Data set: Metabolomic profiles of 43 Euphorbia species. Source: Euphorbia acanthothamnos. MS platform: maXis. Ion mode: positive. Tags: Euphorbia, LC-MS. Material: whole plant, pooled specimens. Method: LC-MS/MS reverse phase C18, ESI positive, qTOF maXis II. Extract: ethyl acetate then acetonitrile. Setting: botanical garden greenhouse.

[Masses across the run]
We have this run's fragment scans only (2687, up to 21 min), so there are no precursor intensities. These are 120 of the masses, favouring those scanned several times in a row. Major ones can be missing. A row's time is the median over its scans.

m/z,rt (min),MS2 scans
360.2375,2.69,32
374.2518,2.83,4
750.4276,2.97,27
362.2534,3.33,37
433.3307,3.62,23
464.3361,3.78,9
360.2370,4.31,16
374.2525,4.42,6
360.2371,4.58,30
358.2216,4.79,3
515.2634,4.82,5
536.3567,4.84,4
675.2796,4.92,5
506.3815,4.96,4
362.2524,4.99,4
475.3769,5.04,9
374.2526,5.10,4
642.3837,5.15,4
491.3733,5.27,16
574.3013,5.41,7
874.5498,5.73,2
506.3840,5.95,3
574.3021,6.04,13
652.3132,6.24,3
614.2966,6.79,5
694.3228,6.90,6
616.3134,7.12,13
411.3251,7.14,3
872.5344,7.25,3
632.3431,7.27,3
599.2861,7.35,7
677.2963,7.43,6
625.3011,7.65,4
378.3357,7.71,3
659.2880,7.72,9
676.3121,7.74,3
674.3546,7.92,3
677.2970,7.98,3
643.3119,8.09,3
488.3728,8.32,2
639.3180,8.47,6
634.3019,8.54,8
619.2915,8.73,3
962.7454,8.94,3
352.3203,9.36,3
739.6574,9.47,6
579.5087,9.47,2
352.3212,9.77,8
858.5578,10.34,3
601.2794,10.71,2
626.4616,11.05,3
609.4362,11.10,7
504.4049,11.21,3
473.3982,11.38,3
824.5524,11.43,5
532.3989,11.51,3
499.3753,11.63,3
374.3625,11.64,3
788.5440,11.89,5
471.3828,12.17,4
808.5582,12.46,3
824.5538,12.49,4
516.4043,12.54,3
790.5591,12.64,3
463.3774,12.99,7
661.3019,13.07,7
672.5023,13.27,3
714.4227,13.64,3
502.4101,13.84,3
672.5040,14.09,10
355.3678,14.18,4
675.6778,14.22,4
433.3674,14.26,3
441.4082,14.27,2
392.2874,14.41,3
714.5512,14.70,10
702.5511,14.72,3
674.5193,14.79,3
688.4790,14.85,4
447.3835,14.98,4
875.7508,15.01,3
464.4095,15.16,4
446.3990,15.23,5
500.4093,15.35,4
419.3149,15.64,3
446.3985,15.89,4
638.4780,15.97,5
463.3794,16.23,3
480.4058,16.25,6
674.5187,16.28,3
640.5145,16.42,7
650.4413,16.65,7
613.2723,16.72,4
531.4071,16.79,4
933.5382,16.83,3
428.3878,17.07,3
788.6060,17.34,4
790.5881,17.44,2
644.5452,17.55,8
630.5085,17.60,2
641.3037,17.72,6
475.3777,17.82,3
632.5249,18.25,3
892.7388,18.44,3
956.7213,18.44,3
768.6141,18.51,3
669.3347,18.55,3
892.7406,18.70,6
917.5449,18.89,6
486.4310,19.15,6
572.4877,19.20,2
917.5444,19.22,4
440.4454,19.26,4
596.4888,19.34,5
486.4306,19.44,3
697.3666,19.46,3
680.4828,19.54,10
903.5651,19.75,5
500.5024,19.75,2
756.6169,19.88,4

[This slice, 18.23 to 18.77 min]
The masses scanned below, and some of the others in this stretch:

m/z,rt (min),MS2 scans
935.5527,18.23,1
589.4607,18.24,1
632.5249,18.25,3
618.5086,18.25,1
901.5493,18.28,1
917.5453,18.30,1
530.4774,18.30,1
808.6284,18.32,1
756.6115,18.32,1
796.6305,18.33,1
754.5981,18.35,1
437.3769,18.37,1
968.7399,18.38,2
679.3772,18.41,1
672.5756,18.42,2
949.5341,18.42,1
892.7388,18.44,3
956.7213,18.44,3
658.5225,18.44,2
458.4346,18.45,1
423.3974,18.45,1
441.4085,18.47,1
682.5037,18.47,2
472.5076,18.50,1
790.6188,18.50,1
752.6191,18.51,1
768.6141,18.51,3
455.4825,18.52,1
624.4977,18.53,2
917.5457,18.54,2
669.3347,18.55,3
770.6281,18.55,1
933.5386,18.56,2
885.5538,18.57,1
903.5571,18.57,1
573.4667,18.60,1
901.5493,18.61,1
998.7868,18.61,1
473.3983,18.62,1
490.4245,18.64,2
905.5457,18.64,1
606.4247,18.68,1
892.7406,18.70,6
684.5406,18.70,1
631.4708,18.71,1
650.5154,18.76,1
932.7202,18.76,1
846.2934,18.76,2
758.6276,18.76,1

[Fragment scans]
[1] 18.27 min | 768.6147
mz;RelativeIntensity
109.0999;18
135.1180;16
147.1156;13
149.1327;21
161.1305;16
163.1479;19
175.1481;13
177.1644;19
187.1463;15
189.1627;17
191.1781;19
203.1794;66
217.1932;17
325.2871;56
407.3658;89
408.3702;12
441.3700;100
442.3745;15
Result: Ion C48H82NO6+, likely [M+NH4]+ of C48H78O6; structure open.
Fragment ions: m/z 109.0999 C8H13+; m/z 147.1156 C11H15+; m/z 163.1479 C12H19+; m/z 187.1463 C14H19+; m/z 189.1627 C14H21+; m/z 191.1781 C14H23+; m/z 217.1932 C16H25+; m/z 325.2871 C24H37+; m/z 407.3658 C30H47+; m/z 441.3700 C30H49O2+

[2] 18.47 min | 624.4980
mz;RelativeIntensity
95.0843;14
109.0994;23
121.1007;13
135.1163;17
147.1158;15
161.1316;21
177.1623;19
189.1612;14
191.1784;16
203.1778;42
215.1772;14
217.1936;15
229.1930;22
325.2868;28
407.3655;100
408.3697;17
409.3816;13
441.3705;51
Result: Ion C40H66NO4+, likely [M+NH4]+ of C40H62O4; structure open.
Fragment ions: m/z 95.0843 C7H11+; m/z 135.1163 C10H15+; m/z 147.1158 C11H15+; m/z 177.1623 C13H21+; m/z 191.1784 C14H23+; m/z 203.1778 C15H23+; m/z 215.1772 C16H23+; m/z 217.1936 C16H25+; m/z 229.1930 C17H25+; m/z 325.2868 C24H37+; m/z 407.3655 C30H47+; m/z 409.3816 C30H49+; m/z 441.3705 C30H49O2+

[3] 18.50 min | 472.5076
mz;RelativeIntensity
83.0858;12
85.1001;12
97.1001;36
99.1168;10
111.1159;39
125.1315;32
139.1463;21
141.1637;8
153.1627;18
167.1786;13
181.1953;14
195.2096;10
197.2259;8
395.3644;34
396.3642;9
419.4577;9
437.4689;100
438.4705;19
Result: Best ion formula, uncertain: C30H66NO2+.
Fragment ions: m/z 83.0858 C6H11+; m/z 85.1001 C6H13+; m/z 97.1001 C7H13+; m/z 99.1168 C7H15+; m/z 111.1159 C8H15+; m/z 125.1315 C9H17+; m/z 139.1463 C10H19+; m/z 141.1637 C10H21+; m/z 153.1627 C11H21+; m/z 167.1786 C12H23+; m/z 195.2096 C14H27+; m/z 197.2259 C14H29+; m/z 419.4577 C30H59+; m/z 437.4689 C30H61O+

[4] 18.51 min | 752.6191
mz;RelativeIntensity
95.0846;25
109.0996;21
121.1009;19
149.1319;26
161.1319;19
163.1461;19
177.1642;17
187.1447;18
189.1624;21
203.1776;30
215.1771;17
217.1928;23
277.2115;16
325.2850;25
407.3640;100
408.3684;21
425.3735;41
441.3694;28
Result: Ion C48H82NO5+, likely [M+NH4]+ of C48H78O5; structure open.
Fragment ions: m/z 95.0846 C7H11+; m/z 109.0996 C8H13+; m/z 149.1319 C11H17+; m/z 163.1461 C12H19+; m/z 189.1624 C14H21+; m/z 203.1776 C15H23+; m/z 215.1771 C16H23+; m/z 217.1928 C16H25+; m/z 407.3640 C30H47+; m/z 425.3735 C30H49O+; m/z 441.3694 C30H49O2+

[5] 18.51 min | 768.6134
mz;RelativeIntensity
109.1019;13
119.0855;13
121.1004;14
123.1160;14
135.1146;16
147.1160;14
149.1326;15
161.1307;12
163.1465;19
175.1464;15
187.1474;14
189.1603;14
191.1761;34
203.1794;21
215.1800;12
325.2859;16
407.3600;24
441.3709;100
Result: Ion C48H82NO6+, likely [M+NH4]+ of C48H78O6; structure open.
Fragment ions: m/z 119.0855 C9H11+; m/z 123.1160 C9H15+; m/z 147.1160 C11H15+; m/z 163.1465 C12H19+; m/z 175.1464 C13H19+; m/z 187.1474 C14H19+; m/z 325.2859 C24H37+; m/z 441.3709 C30H49O2+

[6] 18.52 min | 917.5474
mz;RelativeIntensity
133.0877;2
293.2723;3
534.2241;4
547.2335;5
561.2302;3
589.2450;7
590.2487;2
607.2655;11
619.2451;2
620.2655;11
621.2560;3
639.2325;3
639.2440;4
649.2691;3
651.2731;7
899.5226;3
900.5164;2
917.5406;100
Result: Neutral losses: NH3 to 900.5164. Formula: undetermined. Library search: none.

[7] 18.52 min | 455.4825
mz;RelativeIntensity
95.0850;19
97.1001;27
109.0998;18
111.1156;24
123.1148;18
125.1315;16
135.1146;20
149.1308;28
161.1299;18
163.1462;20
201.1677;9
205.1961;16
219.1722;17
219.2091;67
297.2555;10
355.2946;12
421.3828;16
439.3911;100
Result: Small ions: 125.1315 C9H17+, 111.1156 C8H15+, 109.0998 C8H13+, 97.1001 C7H13+, 95.0850 C7H11+. Formula: undetermined. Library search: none.

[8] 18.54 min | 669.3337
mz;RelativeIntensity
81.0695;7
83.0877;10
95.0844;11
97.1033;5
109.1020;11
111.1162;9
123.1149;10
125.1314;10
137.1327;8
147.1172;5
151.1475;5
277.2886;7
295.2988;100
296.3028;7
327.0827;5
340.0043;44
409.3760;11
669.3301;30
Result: Small ions: 151.1475 C11H19+, 125.1314 C9H17+, 111.1162 C8H15+, 95.0844 C7H11+, 81.0695 C6H9+. Formula: undetermined. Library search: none.

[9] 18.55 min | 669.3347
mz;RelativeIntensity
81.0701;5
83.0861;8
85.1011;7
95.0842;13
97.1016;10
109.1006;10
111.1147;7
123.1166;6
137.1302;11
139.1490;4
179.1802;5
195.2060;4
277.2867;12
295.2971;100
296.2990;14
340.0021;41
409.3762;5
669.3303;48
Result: Small ions: 123.1166 C9H15+, 109.1006 C8H13+, 95.0842 C7H11+, 85.1011 C6H13+. Formula: undetermined. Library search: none.

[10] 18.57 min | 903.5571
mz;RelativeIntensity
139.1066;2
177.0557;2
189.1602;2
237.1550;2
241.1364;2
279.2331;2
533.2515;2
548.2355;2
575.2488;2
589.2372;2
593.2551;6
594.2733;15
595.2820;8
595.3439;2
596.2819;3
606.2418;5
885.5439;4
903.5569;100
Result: Neutral losses: H2O to 885.5439. Formula: undetermined. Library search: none.

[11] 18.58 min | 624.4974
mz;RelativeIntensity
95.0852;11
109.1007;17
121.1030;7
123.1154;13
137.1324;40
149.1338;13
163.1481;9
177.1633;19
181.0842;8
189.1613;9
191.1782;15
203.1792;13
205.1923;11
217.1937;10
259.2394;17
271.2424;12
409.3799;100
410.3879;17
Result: Ion C40H66NO4+, likely [M+NH4]+ of C40H62O4; structure open.
Fragment ions: m/z 95.0852 C7H11+; m/z 109.1007 C8H13+; m/z 123.1154 C9H15+; m/z 137.1324 C10H17+; m/z 177.1633 C13H21+; m/z 181.0842 C10H13O3+; m/z 191.1782 C14H23+; m/z 217.1937 C16H25+; m/z 259.2394 C19H31+; m/z 409.3799 C30H49+; m/z 410.3879 C30H50+•

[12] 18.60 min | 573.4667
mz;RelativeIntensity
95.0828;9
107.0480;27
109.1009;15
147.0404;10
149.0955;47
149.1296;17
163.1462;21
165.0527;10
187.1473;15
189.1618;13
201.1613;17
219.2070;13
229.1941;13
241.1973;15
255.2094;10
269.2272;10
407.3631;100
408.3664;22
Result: Ion formula C40H61O2+; adduct and structure open.
Fragment ions: m/z 107.0480 C7H7O+; m/z 109.1009 C8H13+; m/z 149.0955 C10H13O+; m/z 163.1462 C12H19+; m/z 187.1473 C14H19+; m/z 189.1618 C14H21+; m/z 229.1941 C17H25+; m/z 255.2094 C19H27+; m/z 407.3631 C30H47+

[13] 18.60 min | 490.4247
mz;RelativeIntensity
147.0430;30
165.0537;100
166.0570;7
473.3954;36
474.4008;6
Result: [M+NH4]+ of C31H52O3; a weak lead is docosyl 3-(4-hydroxyphenyl)prop-2-enoate, CCCCCCCCCCCCCCCCCCCCCCOC(=O)C=Cc1ccc(O)cc1 or something close to it.
Fragment ions: m/z 147.0430 C9H7O2+; m/z 165.0537 C9H9O3+; m/z 473.3954 C31H53O3+

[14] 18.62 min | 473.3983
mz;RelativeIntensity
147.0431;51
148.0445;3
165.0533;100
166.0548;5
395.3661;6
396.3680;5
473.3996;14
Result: Elutes with scan 13, and the two masses fit one molecule, C31H52O3, as [M+NH4]+ there and [M+H]+ here. That would make the ion C31H53O3+.
Structure candidates for C31H52O3 [M+H]+, most likely first: docosyl 3-(4-hydroxyphenyl)prop-2-enoate, CCCCCCCCCCCCCCCCCCCCCCOC(=O)C=Cc1ccc(O)cc1: 46%; other: 54%
Fragment ions: m/z 147.0431 C9H7O2+; m/z 165.0533 C9H9O3+; m/z 395.3661 C29H47+; m/z 473.3996 C31H53O3+ (precursor)

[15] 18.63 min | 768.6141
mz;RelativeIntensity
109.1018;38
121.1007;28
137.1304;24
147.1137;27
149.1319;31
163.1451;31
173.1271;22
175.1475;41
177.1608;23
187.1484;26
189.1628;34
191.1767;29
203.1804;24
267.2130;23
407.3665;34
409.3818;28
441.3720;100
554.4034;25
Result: Small ions: 149.1319 C11H17+. Formula: undetermined. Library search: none.

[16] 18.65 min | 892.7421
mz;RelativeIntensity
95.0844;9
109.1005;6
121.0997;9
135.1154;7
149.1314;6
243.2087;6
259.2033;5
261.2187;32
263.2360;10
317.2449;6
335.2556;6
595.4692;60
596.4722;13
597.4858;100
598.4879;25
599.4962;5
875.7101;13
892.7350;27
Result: Level 3: TG 54:8 | C57H94O6 | [M+NH4]+. Sum composition; the individual chains are not resolved.
Fragment ions: m/z 95.0844 C7H11+; m/z 109.1005 C8H13+; m/z 135.1154 C10H15+; m/z 149.1314 C11H17+; m/z 243.2087 C18H27+; m/z 259.2033 C18H27O+; m/z 261.2187 C18H29O+; m/z 263.2360 C18H31O+; m/z 317.2449 C21H33O2+; m/z 335.2556 C21H35O3+; m/z 595.4692 C39H63O4+; m/z 597.4858 C39H65O4+; m/z 875.7101 C57H95O6+; m/z 892.7350 C57H98NO6+ (precursor)

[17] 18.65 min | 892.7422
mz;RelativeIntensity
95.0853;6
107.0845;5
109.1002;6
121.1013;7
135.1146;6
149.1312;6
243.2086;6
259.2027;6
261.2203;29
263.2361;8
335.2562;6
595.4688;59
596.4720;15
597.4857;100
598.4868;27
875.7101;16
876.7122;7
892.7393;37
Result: [M+NH4]+ of TG 54:8, C57H94O6 (rule-based lipid annotation).
Fragment ions: m/z 95.0853 C7H11+; m/z 107.0845 C8H11+; m/z 109.1002 C8H13+; m/z 149.1312 C11H17+; m/z 243.2086 C18H27+; m/z 261.2203 C18H29O+; m/z 263.2361 C18H31O+; m/z 335.2562 C21H35O3+; m/z 595.4688 C39H63O4+; m/z 597.4857 C39H65O4+; m/z 875.7101 C57H95O6+; m/z 892.7393 C57H98NO6+ (precursor)

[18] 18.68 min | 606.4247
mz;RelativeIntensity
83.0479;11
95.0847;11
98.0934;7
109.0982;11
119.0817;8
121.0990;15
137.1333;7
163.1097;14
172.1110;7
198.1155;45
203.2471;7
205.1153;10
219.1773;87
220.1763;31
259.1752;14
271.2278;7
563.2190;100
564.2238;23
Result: Small ions: 172.1110 C12H14N+, 95.0847 C7H11+. Formula: undetermined. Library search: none.

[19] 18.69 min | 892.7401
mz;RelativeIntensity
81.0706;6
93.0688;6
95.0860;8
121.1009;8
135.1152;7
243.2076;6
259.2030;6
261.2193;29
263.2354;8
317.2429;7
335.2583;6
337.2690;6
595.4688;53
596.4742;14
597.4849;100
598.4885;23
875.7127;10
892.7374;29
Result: triacylglycerol; TG 54:8; C57H94O6; [M+NH4]+.
Fragment ions: m/z 93.0688 C7H9+; m/z 135.1152 C10H15+; m/z 259.2030 C18H27O+; m/z 261.2193 C18H29O+; m/z 263.2354 C18H31O+; m/z 595.4688 C39H63O4+; m/z 597.4849 C39H65O4+; m/z 892.7374 C57H98NO6+ (precursor)

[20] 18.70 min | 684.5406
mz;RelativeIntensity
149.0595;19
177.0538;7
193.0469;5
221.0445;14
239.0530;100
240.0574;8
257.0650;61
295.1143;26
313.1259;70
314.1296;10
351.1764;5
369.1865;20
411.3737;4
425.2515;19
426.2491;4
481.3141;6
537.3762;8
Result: Best ion formula, uncertain: C39H74NO8+.
Fragment ions: m/z 149.0595 C9H9O2+; m/z 177.0538 C10H9O3+; m/z 239.0530 C11H11O6+; m/z 257.0650 C11H13O7+; m/z 313.1259 C15H21O7+; m/z 351.1764 C19H27O6+

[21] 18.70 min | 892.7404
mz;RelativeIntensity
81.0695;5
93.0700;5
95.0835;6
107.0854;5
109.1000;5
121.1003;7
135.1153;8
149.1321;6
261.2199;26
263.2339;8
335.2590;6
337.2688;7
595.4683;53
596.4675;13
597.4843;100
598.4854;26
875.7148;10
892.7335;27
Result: [M+NH4]+ of TG 54:8, C57H94O6 (rule-based lipid annotation).
Fragment ions: m/z 81.0695 C6H9+; m/z 93.0700 C7H9+; m/z 107.0854 C8H11+; m/z 109.1000 C8H13+; m/z 135.1153 C10H15+; m/z 149.1321 C11H17+; m/z 261.2199 C18H29O+; m/z 595.4683 C39H63O4+; m/z 597.4843 C39H65O4+; m/z 892.7335 C57H98NO6+ (precursor)

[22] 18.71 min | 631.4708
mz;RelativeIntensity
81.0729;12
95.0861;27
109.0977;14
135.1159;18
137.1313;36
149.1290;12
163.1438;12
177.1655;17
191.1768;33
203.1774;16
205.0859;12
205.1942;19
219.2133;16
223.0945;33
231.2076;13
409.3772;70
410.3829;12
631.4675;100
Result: Best ion formula, uncertain: C40H64NaO4+. Another ion of the same compound would help confirm this.
Fragment ions: m/z 135.1159 C10H15+; m/z 137.1313 C10H17+; m/z 203.1774 C15H23+; m/z 205.1942 C15H25+; m/z 223.0945 C12H15O4+; m/z 631.4675 C40H64NaO4+ (precursor)

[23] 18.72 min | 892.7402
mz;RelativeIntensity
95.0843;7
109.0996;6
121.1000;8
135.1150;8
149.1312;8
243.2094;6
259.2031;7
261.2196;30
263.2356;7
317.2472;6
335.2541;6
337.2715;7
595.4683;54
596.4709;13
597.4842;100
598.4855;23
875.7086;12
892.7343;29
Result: [M+NH4]+ of TG 54:8, C57H94O6 (rule-based lipid annotation).
Fragment ions: m/z 95.0843 C7H11+; m/z 109.0996 C8H13+; m/z 135.1150 C10H15+; m/z 149.1312 C11H17+; m/z 243.2094 C18H27+; m/z 259.2031 C18H27O+; m/z 261.2196 C18H29O+; m/z 263.2356 C18H31O+; m/z 337.2715 C21H37O3+; m/z 595.4683 C39H63O4+; m/z 597.4842 C39H65O4+; m/z 875.7086 C57H95O6+; m/z 892.7343 C57H98NO6+ (precursor)

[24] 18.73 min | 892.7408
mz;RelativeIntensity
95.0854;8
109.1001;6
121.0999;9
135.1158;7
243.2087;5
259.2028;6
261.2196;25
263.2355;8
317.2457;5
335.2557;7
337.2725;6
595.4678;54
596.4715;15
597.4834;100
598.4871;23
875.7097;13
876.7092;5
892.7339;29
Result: Lipid: TG 54:8 (C57H94O6, [M+NH4]+).
Fragment ions: m/z 95.0854 C7H11+; m/z 109.1001 C8H13+; m/z 135.1158 C10H15+; m/z 243.2087 C18H27+; m/z 259.2028 C18H27O+; m/z 261.2196 C18H29O+; m/z 263.2355 C18H31O+; m/z 317.2457 C21H33O2+; m/z 335.2557 C21H35O3+; m/z 337.2725 C21H37O3+; m/z 595.4678 C39H63O4+; m/z 597.4834 C39H65O4+; m/z 875.7097 C57H95O6+; m/z 892.7339 C57H98NO6+ (precursor)

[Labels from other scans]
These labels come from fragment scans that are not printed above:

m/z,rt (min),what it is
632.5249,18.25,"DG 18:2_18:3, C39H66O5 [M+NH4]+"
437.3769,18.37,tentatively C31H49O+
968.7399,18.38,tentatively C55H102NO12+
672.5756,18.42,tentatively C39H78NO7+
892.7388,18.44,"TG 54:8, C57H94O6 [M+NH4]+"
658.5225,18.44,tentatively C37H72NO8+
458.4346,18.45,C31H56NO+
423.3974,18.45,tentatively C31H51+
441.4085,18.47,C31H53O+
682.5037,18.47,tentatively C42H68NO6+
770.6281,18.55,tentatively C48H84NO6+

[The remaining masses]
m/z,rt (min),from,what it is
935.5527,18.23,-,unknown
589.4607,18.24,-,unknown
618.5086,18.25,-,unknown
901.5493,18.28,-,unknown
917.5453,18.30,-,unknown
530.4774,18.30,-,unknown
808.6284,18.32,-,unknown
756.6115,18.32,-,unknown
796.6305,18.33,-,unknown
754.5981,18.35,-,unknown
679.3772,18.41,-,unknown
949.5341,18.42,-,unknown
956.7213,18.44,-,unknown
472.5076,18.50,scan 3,tentatively C30H66NO2+
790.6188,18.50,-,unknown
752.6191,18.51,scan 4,probably C48H78O5 [M+NH4]+
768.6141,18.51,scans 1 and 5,probably C48H78O6 [M+NH4]+
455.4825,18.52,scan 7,unknown
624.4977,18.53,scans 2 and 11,probably C40H62O4 [M+NH4]+
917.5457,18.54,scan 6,unknown
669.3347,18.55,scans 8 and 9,unknown
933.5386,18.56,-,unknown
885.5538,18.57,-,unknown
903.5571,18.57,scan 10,unknown
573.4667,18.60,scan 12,C40H61O2+
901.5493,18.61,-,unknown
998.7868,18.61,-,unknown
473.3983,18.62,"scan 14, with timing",probably [M+H]+ of the molecule that gives 490.4245 (tentatively docosyl 3-(4-hydroxyphenyl)prop-2-enoate or an isomer)
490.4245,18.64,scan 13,"tentatively docosyl 3-(4-hydroxyphenyl)prop-2-enoate or an isomer, C31H52O3 [M+NH4]+"
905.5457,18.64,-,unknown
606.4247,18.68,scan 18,unknown
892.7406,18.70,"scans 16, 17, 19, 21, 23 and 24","TG 54:8, C57H94O6 [M+NH4]+"
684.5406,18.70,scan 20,tentatively C39H74NO8+
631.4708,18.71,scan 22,tentatively C40H64NaO4+
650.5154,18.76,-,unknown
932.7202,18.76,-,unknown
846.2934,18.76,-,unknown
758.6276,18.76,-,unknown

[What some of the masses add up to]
- At 18.64 min, 2 masses probably come from one molecule, tentatively docosyl 3-(4-hydroxyphenyl)prop-2-enoate or an isomer (C31H52O3): 490.4245 [M+NH4]+ and 473.3983 [M+H]+.